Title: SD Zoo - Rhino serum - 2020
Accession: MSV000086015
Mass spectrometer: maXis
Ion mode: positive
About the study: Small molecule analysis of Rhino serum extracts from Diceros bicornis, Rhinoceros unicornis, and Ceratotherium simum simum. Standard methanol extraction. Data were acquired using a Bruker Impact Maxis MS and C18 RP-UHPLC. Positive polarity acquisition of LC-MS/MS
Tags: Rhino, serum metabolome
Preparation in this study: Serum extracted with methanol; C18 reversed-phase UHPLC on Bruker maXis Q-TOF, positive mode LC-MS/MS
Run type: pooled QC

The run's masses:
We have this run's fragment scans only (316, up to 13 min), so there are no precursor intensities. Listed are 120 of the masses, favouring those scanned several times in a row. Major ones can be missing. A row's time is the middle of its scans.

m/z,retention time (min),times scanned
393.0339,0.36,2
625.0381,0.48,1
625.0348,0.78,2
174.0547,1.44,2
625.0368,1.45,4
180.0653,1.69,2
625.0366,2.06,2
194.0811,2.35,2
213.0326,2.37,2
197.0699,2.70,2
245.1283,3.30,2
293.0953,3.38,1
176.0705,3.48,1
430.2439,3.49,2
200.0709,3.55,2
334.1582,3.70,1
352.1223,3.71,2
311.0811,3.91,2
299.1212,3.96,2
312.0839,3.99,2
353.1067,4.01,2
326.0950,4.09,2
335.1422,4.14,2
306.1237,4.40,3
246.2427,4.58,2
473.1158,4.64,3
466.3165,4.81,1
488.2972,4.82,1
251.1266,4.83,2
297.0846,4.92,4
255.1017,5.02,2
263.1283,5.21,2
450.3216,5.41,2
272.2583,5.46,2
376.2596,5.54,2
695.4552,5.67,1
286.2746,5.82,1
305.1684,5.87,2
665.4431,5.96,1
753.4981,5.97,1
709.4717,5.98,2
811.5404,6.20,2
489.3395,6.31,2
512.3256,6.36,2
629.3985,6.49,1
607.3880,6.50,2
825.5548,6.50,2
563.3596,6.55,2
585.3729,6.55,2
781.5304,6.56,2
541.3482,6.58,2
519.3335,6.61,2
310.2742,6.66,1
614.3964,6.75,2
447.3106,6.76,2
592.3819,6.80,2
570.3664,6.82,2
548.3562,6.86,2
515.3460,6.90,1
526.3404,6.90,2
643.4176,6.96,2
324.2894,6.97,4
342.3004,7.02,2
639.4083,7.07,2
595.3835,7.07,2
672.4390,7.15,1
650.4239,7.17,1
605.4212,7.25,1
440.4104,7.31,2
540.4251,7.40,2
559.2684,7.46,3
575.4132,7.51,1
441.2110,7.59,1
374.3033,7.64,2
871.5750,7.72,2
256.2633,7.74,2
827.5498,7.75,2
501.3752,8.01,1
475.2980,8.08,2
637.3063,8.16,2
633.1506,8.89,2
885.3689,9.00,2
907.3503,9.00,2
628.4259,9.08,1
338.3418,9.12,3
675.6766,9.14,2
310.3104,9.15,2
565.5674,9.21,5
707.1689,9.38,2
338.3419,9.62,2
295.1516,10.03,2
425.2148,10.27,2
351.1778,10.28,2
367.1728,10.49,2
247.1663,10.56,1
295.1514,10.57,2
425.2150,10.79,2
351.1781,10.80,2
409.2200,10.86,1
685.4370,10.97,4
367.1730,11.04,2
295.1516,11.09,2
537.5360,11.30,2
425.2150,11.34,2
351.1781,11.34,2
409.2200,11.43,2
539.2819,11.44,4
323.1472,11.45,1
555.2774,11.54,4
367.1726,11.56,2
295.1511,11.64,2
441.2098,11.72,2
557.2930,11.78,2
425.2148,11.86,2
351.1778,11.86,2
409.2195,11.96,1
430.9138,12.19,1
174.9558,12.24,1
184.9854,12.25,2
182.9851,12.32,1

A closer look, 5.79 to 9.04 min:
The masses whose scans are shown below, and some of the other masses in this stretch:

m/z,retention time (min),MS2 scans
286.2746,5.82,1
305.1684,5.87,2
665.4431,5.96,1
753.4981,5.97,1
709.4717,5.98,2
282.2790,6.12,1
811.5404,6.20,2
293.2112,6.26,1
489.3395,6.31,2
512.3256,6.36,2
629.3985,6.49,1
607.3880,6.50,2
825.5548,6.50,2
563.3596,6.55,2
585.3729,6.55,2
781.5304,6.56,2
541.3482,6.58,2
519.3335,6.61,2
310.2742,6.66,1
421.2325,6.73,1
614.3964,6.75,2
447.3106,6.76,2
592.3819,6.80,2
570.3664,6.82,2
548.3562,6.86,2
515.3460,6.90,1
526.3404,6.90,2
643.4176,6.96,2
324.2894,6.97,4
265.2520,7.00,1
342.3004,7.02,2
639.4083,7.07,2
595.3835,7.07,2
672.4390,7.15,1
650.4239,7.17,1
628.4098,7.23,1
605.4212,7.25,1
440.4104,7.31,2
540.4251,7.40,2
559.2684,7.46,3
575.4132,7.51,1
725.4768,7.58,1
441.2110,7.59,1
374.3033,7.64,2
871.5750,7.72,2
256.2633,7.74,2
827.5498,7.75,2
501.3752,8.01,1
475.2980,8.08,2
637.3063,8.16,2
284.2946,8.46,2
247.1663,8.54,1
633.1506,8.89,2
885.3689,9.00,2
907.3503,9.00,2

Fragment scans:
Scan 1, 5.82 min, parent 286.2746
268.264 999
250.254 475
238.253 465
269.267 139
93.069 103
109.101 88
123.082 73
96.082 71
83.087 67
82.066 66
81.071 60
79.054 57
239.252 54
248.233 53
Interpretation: Ion C17H36NO2+, likely [M+H]+ of C17H35NO2; structure open.
Peaks:
- 268.264 C17H34NO+ (loss of H2O)
- 250.254 C17H32N+ (loss of 2 H2O)
- 238.253 C16H32N+ (loss of CH4O2)
- 109.101 C8H13+
- 96.082 C6H10N+
- 93.069 C7H9+
- 82.066 C5H8N+
- 81.071 C6H9+
- 79.054 C6H7+

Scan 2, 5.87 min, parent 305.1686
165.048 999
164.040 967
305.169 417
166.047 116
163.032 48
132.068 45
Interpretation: Tentative formulas, best first: C17H25N2OS+ 0.41. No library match.

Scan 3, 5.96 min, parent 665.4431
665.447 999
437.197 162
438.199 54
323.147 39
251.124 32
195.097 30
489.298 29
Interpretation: [M+H]+ of C39H57FN4O4; a weak lead is Paliperidone palmitate, CCCCCCCCCCCCCCCC(=O)OC1CCCn2c1nc(C)c(CCN1CCC(c3noc4cc(F)ccc34)CC1)c2=O or something close to it. A better scan would help confirm this.
Peaks:
- 665.447 precursor
- 437.197 C24H26FN4O3+
- 251.124 C18H16F+

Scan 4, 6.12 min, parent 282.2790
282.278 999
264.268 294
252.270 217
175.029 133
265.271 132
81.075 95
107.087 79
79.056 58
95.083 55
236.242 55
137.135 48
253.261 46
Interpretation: Ion formula C18H36NO+; adduct and structure open.

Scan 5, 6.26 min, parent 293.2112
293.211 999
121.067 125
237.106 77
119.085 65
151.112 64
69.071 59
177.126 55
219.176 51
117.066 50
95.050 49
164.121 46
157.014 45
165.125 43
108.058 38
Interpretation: Best ion formula, uncertain: C18H29O3+. A better scan would help confirm this.

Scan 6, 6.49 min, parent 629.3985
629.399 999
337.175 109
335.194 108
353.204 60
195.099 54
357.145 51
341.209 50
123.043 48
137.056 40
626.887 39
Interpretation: Best ion formula, uncertain: C35H58NaO8+. A better scan would help confirm this.

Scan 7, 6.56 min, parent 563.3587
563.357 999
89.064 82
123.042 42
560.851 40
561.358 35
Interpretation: Best ion formula, uncertain: C32H51O8+. A better scan would help confirm this.

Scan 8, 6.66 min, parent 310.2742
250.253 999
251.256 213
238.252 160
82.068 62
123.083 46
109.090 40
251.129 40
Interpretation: Probably Cer 19:1;O2, C19H37NO3, as [M+H-H2O]+.
Peaks:
- 250.253 C17H32N+ (loss of C2H4O2)
- 238.252 C16H32N+ (loss of C3H4O2)

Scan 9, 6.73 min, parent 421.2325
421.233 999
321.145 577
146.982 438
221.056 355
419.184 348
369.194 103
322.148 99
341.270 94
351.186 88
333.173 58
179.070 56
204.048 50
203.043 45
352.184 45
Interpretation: [M+Na]+ of C18H39O7P: Tri(butoxyethyl)phosphate, CCCCOCCOP(=O)(OCCOCCCC)OCCOCCCC, or an isomer much like it. A better scan would help confirm this.
Peaks:
- 421.233 precursor
- 321.145 C12H27NaO6P+
- 221.056 C6H15NaO5P+
- 179.070 C10H11O3+
- 146.982 C2H5NaO4P+
Structure candidates for C18H39O7P [M+Na]+, most likely first:
- Tri(butoxyethyl)phosphate, CCCCOCCOP(=O)(OCCOCCCC)OCCOCCCC (0.43)
- not listed (0.57)

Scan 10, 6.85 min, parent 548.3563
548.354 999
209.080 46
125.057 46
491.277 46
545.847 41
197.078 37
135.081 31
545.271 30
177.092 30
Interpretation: Best ion formula, uncertain: C24H55NO10P+. A better scan would help confirm this.

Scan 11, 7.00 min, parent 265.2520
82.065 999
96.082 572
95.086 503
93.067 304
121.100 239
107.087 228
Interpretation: Best ion formula, uncertain: C18H33O+. Possibly formed in the source.

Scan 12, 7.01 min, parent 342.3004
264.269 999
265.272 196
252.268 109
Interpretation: Probably Cer 20:1;O2, C20H39NO3, as [M+H]+.
Peaks:
- 264.269 C18H34N+ (loss of C2H6O3)
- 252.268 C17H34N+ (loss of C3H6O3)

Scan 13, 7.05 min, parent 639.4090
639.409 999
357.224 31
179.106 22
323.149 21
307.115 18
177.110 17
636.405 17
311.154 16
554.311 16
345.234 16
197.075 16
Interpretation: Best ion formula, uncertain: C33H60NaO10+. A better scan would help confirm this.

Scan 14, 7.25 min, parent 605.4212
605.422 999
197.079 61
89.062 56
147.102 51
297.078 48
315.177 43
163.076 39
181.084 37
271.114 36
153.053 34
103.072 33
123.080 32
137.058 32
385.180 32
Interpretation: [M+Na]+ of C30H62O10; a weak lead is Polidocanol, CCCCCCCCCCCCOCCOCCOCCOCCOCCOCCOCCOCCOCCO or something close to it. A better scan would help confirm this.
Peaks:
- 605.422 precursor
- 315.177 C14H28NaO6+
- 297.078 C8H18NaO10+
- 163.076 C10H11O2+
- 147.102 C7H15O3+

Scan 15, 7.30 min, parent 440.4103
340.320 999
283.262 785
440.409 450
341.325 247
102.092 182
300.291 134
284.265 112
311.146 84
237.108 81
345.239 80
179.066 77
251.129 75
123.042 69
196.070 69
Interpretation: Ion C27H54NO3+, likely [M+H]+ of C27H53NO3; structure open. A better scan would help confirm this.
Peaks:
- 440.409 precursor
- 340.320 C21H42NO2+
- 300.291 C18H38NO2+
- 283.262 C18H35O2+
- 102.092 C5H12NO+
Structure candidates for C27H53NO3 [M+H]+, most likely first:
- CCCCCCCCCCCCCCCC(=O)OCCN1C(C)(C)CC(O)CC1(C)C (in silico) (0.19)
- not listed (0.81)

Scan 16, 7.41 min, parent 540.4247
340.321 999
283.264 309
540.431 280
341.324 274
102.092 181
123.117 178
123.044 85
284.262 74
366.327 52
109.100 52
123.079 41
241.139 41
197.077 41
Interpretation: Ion C31H58NO6+, likely [M+H]+ of C31H57NO6; structure open.
Peaks:
- 540.431 precursor
- 340.321 C21H42NO2+
- 283.264 C18H35O2+
- 123.117 C9H15+
- 123.044 C7H7O2+
- 109.100 C8H13+
- 102.092 C5H12NO+
Structure candidates for C31H57NO6 [M+H]+, most likely first:
- CCCCCCCCCCCCCCCC(=O)OCCN1C(C)(C)CC(OC(=O)CCC(=O)O)CC1(C)C (in silico) (0.23)
- not listed (0.77)

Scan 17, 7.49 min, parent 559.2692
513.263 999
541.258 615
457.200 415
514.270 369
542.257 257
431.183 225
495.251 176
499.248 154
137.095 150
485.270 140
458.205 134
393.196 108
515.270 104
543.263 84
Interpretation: Best ion formula, uncertain: C34H39O7+.
Peaks:
- 541.258 C34H37O6+ (loss of H2O)
- 514.270 C33H38O5+•
- 513.263 C33H37O5+ (loss of CH2O2)
- 499.248 C32H35O5+ (loss of C2H4O2)
- 495.251 C33H35O4+ (loss of CH2O2 + H2O)
- 485.270 C32H37O4+ (loss of C2H2O3)
- 457.200 C29H29O5+
- 137.095 C9H13O+
Structure candidates for C34H38O7 [M+H]+, most likely first:
- CC1(C)CCCC2(C)C3=CC(=O)C(=O)C(=C4C(=O)C5C(C)(C)CCCC5(C)c5cc(O)c(O)cc54)C3=C(O)C(O)=C12 (0.22)
- CC(=O)C1=C(O)C2(O)C(=O)C3=C(O)c4c(O)ccc(-c5ccc(C(C)C)cc5)c4CC3(C)CC2(C)C(C(C)C)C1=O (0.06)
- not listed (0.72)

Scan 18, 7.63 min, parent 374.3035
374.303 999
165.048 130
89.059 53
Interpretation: Ion formula C22H41NNaO2+; adduct and structure open. Another ion of the same compound would help confirm this.

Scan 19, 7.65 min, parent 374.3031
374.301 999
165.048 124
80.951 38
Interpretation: Ion formula C22H41NNaO2+; adduct and structure open. Another ion of the same compound would help confirm this.

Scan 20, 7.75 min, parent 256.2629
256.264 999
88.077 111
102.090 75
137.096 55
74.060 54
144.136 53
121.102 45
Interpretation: [M+H]+ of C16H33NO; a weak lead is Palmitamide, CCCCCCCCCCCCCCCC(N)=O or something close to it.
Peaks:
- 256.264 precursor
- 121.102 C9H13+
- 88.077 C4H10NO+
- 74.060 C3H8NO+
Structure candidates for C16H33NO [M+H]+, most likely first:
- Palmitamide, CCCCCCCCCCCCCCCC(N)=O (0.48)
- N-(6-methylheptyl)octanamide, CCCCCCCC(=O)NCCCCCC(C)C (0.17)
- 6-methyl-N-octylheptanamide, CCCCCCCCNC(=O)CCCCC(C)C (0.14)
- N-octyloctanamide, CCCCCCCCNC(=O)CCCCCCC (0.06)
- not listed (0.15)

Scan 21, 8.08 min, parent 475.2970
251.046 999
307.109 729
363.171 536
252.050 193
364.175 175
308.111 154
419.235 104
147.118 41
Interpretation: Ion C28H44O4P+, likely [M+H]+ of C28H43O4P; structure open.
Peaks:
- 419.235 C24H36O4P+ (loss of C4H8)
- 363.171 C20H28O4P+
- 307.109 C16H20O4P+
- 251.046 C12H12O4P+

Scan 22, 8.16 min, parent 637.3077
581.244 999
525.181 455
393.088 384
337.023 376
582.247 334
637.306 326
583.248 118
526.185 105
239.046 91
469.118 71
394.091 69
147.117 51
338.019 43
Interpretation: Best ion formula, uncertain: C33H51O8P2+.
Peaks:
- 637.306 precursor
- 581.244 C29H43O8P2+ (loss of C4H8)
- 525.181 C25H35O8P2+
- 469.118 C21H27O8P2+
- 393.088 C15H23O8P2+
- 337.023 C11H15O8P2+
- 239.046 C11H12O4P+
- 147.117 C11H15+
Structure candidates for C33H50O8P2 [M+H]+, most likely first:
- CC(C)(C)c1ccc(OP2(=O)OCC3(CO2)COP(=O)(Oc2ccc(C(C)(C)C)cc2C(C)(C)C)OC3)c(C(C)(C)C)c1 (0.47)
- not listed (0.53)

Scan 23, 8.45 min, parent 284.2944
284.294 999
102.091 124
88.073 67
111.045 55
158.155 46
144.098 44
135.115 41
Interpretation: Ion C18H38NO+, likely [M+H]+ of C18H37NO; structure open.

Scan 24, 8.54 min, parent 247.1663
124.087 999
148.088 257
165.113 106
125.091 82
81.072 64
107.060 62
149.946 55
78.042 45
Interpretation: Best ion formula, uncertain: C12H19N6+.
Peaks:
- 165.113 C8H13N4+ (loss of C4H6N2)
- 148.088 C8H10N3+ (loss of C4H9N3)
- 124.087 C6H10N3+
- 107.060 C6H7N2+

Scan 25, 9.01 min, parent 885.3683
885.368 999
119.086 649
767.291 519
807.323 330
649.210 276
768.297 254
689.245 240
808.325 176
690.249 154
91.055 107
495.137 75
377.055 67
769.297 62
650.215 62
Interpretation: [M+H]+ of C53H58O8P2; best candidate, uncertain: CC(C)(c1ccccc1)c1ccc(OP2(=O)OCC3(CO2)COP(=O)(Oc2ccc(C(C)(C)c4ccccc4)cc2C(C)(C)c2ccccc2)OC3)c(C(C)(C)c2ccccc2)c1.
Peaks:
- 885.368 precursor
- 808.325 C47H54O8P2+•
- 807.323 C47H53O8P2+ (loss of C6H6)
- 377.055 C14H19O8P2+
- 119.086 C9H11+
- 91.055 C7H7+
Structure candidates for C53H58O8P2 [M+H]+, most likely first:
- CC(C)(c1ccccc1)c1ccc(OP2(=O)OCC3(CO2)COP(=O)(Oc2ccc(C(C)(C)c4ccccc4)cc2C(C)(C)c2ccccc2)OC3)c(C(C)(C)c2ccccc2)c1 (0.55)
- not listed (0.45)

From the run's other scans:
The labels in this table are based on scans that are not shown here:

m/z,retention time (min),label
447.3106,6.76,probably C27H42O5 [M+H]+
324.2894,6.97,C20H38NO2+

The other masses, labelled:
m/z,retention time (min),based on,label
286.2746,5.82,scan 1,probably C17H35NO2 [M+H]+
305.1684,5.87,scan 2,unassigned
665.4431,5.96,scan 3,"tentatively Paliperidone palmitate or an isomer, C39H57FN4O4 [M+H]+"
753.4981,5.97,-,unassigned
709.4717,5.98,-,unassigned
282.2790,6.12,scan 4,probably C18H36NO+
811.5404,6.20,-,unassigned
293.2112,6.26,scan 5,tentatively C18H29O3+
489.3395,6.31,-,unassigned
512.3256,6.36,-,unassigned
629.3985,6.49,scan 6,tentatively C35H58NaO8+
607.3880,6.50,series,"probably an ethoxylated polymer, one of a series with steps of C2H4O"
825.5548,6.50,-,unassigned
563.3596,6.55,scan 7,"tentatively C32H51O8+, in a PEG-type series, so probably a contaminant"
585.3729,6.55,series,"probably an ethoxylated polymer, one of a series with steps of C2H4O"
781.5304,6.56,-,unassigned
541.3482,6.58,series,"probably an ethoxylated polymer, one of a series with steps of C2H4O"
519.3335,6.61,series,"probably an ethoxylated polymer, one of a series with steps of C2H4O"
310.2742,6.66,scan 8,"likely Cer 19:1;O2, C19H37NO3 [M+H-H2O]+"
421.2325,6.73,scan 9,"likely Tri(butoxyethyl)phosphate or an isomer, C18H39O7P [M+Na]+, usually a lab contaminant"
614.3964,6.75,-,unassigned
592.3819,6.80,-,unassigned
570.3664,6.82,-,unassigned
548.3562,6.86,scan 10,tentatively C24H55NO10P+
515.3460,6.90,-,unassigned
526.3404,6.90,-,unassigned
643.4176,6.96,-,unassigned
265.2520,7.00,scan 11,tentatively C18H33O+
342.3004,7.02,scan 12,"likely Cer 20:1;O2, C20H39NO3 [M+H]+"
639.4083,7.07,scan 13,tentatively C33H60NaO10+
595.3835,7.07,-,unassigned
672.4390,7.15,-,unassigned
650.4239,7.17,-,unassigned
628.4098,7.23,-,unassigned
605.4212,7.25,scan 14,"tentatively Polidocanol or an isomer, C30H62O10 [M+Na]+, usually a lab contaminant"
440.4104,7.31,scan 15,probably C27H53NO3 [M+H]+
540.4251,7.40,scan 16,probably C31H57NO6 [M+H]+
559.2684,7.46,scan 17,tentatively C34H39O7+
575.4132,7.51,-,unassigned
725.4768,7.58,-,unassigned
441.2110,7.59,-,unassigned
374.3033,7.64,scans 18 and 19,probably C22H41NNaO2+
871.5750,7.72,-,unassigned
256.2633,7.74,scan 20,"tentatively Palmitamide or an isomer, C16H33NO [M+H]+, usually a lab contaminant"
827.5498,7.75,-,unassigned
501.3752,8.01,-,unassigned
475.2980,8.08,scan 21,probably C28H43O4P [M+H]+
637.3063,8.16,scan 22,tentatively C33H51O8P2+
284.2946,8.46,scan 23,probably C18H37NO [M+H]+
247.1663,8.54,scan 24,tentatively C12H19N6+
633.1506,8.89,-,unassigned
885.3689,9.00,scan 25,"tentatively CC(C)(c1ccccc1)c1ccc(OP2(=O)OCC3(CO2)COP(=O)(Oc2ccc(C(C)(C)c4ccccc4)cc2C(C)(C)c2ccccc2)OC3)c(C(C)(C)c2ccccc2)c1, C53H58O8P2 [M+H]+, usually a lab contaminant"
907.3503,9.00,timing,"probably [M+Na]+ of the molecule that gives 885.3689 (C53H58O8P2), usually a lab contaminant"

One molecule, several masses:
- At 9.00 min, 2 masses probably come from one molecule, tentatively CC(C)(c1ccccc1)c1ccc(OP2(=O)OCC3(CO2)COP(=O)(Oc2ccc(C(C)(C)c4ccccc4)cc2C(C)(C)c2ccccc2)OC3)c(C(C)(C)c2ccccc2)c1 (C53H58O8P2), usually a lab contaminant: 885.3689 [M+H]+ and 907.3503 [M+Na]+.